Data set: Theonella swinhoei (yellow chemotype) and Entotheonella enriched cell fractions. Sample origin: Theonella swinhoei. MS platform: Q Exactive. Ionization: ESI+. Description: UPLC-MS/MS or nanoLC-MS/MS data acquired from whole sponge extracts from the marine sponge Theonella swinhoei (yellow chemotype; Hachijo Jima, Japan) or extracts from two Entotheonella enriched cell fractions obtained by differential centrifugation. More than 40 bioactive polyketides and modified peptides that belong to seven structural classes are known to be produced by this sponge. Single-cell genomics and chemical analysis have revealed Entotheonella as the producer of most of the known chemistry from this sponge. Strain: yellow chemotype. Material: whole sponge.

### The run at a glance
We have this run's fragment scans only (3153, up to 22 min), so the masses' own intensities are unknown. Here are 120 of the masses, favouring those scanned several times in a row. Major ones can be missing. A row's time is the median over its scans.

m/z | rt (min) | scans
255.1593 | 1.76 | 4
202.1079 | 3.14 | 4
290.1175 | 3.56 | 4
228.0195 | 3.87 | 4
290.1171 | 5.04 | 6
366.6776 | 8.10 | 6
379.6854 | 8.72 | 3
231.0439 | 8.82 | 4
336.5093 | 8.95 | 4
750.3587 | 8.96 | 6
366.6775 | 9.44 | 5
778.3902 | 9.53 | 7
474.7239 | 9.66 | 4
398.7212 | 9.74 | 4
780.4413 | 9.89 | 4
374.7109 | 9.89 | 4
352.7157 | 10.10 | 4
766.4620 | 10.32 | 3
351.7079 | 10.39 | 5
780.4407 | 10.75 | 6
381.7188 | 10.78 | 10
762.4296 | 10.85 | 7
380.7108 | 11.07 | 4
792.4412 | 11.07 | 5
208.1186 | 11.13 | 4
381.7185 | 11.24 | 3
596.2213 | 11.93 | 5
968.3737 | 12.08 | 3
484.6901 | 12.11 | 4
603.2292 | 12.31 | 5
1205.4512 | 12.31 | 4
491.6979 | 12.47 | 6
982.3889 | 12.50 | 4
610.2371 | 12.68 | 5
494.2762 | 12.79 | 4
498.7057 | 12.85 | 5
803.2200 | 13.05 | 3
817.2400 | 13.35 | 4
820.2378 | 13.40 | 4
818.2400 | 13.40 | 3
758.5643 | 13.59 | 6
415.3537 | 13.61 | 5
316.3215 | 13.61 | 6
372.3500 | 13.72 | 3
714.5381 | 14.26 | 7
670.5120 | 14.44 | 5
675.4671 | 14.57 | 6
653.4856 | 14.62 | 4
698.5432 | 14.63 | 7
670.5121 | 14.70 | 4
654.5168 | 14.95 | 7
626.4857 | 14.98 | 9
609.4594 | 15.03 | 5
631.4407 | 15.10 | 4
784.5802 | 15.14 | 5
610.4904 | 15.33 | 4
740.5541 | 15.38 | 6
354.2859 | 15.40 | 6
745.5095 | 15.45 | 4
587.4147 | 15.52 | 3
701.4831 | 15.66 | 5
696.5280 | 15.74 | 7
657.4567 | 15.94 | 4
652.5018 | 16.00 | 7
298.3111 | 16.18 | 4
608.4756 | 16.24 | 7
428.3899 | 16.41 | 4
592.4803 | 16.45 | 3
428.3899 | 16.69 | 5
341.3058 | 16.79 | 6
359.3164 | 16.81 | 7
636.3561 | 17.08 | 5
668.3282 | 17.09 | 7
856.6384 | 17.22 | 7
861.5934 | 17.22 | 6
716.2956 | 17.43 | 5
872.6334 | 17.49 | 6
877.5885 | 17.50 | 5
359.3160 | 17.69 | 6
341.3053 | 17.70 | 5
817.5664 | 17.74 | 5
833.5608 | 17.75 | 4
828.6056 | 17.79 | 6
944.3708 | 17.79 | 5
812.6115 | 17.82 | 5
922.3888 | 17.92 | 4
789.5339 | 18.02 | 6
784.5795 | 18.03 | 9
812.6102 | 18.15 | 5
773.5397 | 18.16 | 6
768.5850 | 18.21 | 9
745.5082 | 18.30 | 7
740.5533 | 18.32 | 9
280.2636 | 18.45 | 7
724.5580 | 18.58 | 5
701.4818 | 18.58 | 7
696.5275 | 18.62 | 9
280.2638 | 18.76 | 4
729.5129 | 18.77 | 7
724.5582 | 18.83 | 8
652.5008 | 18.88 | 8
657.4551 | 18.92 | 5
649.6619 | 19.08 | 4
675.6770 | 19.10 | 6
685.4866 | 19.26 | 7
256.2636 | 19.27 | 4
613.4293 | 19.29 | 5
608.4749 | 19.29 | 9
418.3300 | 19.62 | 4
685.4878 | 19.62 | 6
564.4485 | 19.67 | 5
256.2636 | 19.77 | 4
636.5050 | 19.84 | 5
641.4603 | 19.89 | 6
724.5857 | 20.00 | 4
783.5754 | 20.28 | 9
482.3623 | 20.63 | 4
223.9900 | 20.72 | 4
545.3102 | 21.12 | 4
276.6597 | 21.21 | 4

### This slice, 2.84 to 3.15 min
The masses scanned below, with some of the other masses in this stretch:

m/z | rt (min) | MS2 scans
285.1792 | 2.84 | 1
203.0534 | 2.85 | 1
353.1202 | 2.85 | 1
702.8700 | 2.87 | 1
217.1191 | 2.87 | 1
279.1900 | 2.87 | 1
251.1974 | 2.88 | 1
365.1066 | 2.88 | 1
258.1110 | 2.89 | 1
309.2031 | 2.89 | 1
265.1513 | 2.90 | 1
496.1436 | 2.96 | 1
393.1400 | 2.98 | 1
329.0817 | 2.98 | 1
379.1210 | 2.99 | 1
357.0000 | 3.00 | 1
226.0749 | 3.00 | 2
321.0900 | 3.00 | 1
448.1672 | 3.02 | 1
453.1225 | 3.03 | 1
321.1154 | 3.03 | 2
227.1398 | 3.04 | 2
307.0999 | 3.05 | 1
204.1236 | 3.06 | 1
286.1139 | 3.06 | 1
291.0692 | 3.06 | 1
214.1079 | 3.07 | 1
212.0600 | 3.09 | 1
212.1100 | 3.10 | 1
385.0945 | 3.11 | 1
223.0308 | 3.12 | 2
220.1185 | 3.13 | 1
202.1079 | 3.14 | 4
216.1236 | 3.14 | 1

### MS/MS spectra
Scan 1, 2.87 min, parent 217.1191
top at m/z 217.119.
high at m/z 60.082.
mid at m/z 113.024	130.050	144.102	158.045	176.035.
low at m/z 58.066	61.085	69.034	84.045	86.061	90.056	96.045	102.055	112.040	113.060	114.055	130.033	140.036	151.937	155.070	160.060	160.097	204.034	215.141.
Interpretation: Composition C9H17N2O4+; not identified further.
Annotated peaks:
217.119 = C9H17N2O4+ precursor
160.060 = C6H10NO4+
158.045 = C6H8NO4+
144.102 = C7H14NO2+
130.050 = C5H8NO3+
114.055 = C5H8NO2+
113.024 = C5H5O3+
112.040 = C5H6NO2+
69.034 = C4H5O+
60.082 = C3H10N+
58.066 = C3H8N+

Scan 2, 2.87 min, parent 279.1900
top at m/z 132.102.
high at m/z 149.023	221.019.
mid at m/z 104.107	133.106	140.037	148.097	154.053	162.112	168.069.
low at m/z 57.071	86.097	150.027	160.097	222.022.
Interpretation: Fragments with one fitting formula: 148.097 C6H14NO3+, 132.102 C6H14NO2+, 104.107 C5H14NO+.

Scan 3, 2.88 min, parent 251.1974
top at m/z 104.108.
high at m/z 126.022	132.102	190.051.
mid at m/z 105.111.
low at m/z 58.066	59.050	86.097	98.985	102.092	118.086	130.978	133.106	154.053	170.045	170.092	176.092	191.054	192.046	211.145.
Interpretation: Fragments with one fitting formula: 132.102 C6H14NO2+, 104.108 C5H14NO+. Tentative formulas, best first: C11H27N2O4+ 0.26.

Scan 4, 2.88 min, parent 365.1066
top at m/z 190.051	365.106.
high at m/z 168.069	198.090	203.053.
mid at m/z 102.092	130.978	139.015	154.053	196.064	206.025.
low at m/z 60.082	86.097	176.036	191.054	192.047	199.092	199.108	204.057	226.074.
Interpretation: Precursor loses C6H10O5 to 203.053. Fragments with one fitting formula: 102.092 C5H12NO+.

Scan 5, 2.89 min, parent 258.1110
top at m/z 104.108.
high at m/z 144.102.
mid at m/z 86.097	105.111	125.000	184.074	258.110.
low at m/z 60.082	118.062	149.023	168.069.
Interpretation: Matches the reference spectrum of Glycero-3-phosphocholine. Formula C8H20NO6P, ion [M+H]+, structure C[N+](C)(C)CCOP(=O)([O-])OCC(O)CO.
Annotated peaks:
258.110 = C8H21NO6P+ precursor
184.074 = C5H15NO4P+
125.000 = C2H6O4P+
104.108 = C5H14NO+
86.097 = C5H12N+
60.082 = C3H10N+

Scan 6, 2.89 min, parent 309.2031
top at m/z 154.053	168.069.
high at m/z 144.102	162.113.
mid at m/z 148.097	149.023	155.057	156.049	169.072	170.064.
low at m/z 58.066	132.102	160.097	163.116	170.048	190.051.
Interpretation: Best ion formula, uncertain: C16H30NaO4+. A better scan would help confirm this. Some main peaks are unassigned, so the spectrum may be mixed.

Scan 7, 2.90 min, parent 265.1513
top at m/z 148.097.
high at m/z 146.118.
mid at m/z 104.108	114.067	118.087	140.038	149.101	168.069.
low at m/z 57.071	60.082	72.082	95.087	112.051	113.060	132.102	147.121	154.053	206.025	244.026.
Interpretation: Fragments with one fitting formula: 148.097 C6H14NO3+, 118.087 C5H12NO2+, 114.067 C4H8N3O+, 104.108 C5H14NO+. Tentative formulas, best first: C9H21N4O5+ 0.44.

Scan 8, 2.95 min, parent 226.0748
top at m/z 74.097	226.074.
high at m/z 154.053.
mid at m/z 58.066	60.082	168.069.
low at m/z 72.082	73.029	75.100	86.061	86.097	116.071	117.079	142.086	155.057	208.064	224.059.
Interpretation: Tentative formulas, best first: C7H16NO5S+ 0.86; C10H13ClN3O+ 0.12. The first would be C7H15NO5S as [M+H]+. Assuming C7H16NO5S+: fragment formulas: 168.069 C5H14NO3S+, 154.053 C4H12NO3S+, 74.097 C4H12N+, 60.082 C3H10N+, 58.066 C3H8N+.

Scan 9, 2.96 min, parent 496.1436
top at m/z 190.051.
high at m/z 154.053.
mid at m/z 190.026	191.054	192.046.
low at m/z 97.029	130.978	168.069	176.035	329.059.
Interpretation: Tentative formulas, best first: C26H26NO7S+ 0.46.

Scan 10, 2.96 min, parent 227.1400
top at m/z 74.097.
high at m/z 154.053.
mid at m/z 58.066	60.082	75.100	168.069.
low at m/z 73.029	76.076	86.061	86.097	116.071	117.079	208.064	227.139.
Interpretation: Fragments with one fitting formula: 74.097 C4H12N+. Tentative formulas, best first: C11H19N2O3+ 0.32.

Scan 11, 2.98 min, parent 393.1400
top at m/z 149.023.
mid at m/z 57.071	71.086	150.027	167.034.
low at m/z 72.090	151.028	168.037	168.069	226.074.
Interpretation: Fragments with one fitting formula: 71.086 C5H11+, 57.071 C4H9+.

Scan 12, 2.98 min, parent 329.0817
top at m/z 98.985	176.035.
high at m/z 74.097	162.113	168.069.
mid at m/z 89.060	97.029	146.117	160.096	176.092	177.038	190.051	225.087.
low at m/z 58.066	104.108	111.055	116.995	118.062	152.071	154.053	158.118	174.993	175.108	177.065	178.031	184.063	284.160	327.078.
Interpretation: Fragments with one fitting formula: 97.029 C5H5O2+, 74.097 C4H12N+.

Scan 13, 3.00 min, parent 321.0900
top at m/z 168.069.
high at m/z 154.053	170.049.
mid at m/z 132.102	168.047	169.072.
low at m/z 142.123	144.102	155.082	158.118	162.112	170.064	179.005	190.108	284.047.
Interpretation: Tentative formulas, best first: C15H17N2O4S+ 0.09.

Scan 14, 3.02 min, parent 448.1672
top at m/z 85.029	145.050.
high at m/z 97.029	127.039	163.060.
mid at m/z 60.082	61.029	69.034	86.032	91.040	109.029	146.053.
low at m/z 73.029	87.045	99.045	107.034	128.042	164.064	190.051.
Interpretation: Ion C15H30NO14+, likely [M+NH4]+ of C15H26O14; structure open.
Chance of each structure for C15H26O14 [M+NH4]+:
O=C(O)C(COC1OC(CO)C(O)C(O)C1O)OC1OC(CO)C(O)C(O)C1O 0.09
2-O-[alpha-glucosyl-(1->6)-glucosyl]-glyceric acid, O=C(O)C(CO)OC1OC(COC2OC(CO)C(O)C(O)C2O)C(O)C(O)C1O 0.04
none of these 0.87
Annotated peaks:
163.060 = C6H11O5+
145.050 = C6H9O4+
127.039 = C6H7O3+
109.029 = C6H5O2+
97.029 = C5H5O2+
91.040 = C3H7O3+
85.029 = C4H5O2+
69.034 = C4H5O+
61.029 = C2H5O2+

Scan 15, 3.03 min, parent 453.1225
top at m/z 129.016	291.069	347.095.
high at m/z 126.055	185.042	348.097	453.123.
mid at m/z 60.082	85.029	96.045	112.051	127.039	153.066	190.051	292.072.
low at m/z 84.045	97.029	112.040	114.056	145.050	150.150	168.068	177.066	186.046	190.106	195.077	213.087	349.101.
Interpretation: Comes out with scan 14, and together they fit one molecule, C15H26O14, as [M+NH4]+ there and [M+Na]+ here. So this ion is probably C15H26NaO14+.
Chance of each structure for C15H26O14 [M+Na]+:
A-Mannopyranosyl-(1->2)-a-glucopyran, O=C(O)C(CO)OC1OC(CO)C(O)C(O)C1OC1OC(CO)C(O)C(O)C1O 0.06
2-O-[alpha-glucosyl-(1->6)-glucosyl]-glyceric acid, O=C(O)C(CO)OC1OC(COC2OC(CO)C(O)C(O)C2O)C(O)C(O)C1O 0.05
none of these 0.89
Annotated peaks:
453.123 = C15H26NaO14+ precursor
347.095 = C12H20NaO10+
291.069 = C9H16NaO9+
185.042 = C6H10NaO5+
129.016 = C3H6NaO4+
127.039 = C6H7O3+
85.029 = C4H5O2+

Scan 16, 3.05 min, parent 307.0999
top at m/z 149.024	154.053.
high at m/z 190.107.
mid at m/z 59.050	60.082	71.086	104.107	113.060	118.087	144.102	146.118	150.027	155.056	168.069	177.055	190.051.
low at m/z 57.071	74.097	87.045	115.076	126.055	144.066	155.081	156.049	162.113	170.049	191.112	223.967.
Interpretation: The ion at 154.053 would be the monomer if this is a proton-bound dimer. Fragments with one fitting formula: 118.087 C5H12NO2+, 113.060 C6H9O2+, 104.107 C5H14NO+, 59.050 C3H7O+.

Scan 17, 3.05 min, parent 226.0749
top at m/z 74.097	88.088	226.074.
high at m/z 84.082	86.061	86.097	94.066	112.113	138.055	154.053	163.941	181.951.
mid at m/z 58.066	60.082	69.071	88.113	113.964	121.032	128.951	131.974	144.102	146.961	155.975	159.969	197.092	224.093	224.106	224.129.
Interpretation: Fragments with one fitting formula: 144.102 C7H14NO2+, 94.066 C6H8N+, 88.113 C5H14N+, 88.088 C3H10N3+, 86.097 C5H12N+, 86.061 C4H8NO+, 84.082 C5H10N+, 74.097 C4H12N+, 69.071 C5H9+.

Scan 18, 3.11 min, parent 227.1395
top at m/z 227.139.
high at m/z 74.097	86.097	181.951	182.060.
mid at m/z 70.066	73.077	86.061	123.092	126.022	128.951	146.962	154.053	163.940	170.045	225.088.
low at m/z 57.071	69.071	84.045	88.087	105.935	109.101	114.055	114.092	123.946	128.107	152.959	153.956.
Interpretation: Best ion formula, uncertain: C11H19N2O3+.

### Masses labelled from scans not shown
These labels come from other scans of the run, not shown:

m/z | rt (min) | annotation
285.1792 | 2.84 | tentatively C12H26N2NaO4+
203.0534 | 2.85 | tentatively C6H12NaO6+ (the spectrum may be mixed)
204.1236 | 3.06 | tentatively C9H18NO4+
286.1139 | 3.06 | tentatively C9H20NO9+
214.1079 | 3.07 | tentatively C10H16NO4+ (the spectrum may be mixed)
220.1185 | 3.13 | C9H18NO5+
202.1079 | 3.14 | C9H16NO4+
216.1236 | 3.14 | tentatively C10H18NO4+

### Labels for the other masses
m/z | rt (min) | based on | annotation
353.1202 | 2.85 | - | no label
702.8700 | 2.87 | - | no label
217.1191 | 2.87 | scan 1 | C9H17N2O4+
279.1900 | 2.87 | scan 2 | no label
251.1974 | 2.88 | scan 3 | no label
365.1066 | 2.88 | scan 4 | no label
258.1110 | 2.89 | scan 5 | putatively Glycero-3-phosphocholine, C8H20NO6P [M+H]+
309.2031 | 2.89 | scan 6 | tentatively C16H30NaO4+ (the spectrum may be mixed)
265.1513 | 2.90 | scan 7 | no label
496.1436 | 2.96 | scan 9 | no label
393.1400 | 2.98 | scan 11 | no label
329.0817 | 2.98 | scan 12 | no label
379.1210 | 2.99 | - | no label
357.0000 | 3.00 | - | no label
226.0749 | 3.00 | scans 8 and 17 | no label
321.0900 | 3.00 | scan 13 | no label
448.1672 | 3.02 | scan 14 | probably C15H26O14 [M+NH4]+
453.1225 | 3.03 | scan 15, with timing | probably [M+Na]+ of the molecule that gives 448.1672 (C15H26O14)
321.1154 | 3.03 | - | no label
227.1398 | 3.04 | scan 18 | tentatively C11H19N2O3+
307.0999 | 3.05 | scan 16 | no label
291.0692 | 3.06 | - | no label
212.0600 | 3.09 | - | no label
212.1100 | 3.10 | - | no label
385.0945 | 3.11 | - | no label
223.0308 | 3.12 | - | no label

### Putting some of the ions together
- At 3.02 min, 2 masses probably come from one molecule, C15H26O14: 448.1672 [M+NH4]+ and 453.1225 [M+Na]+.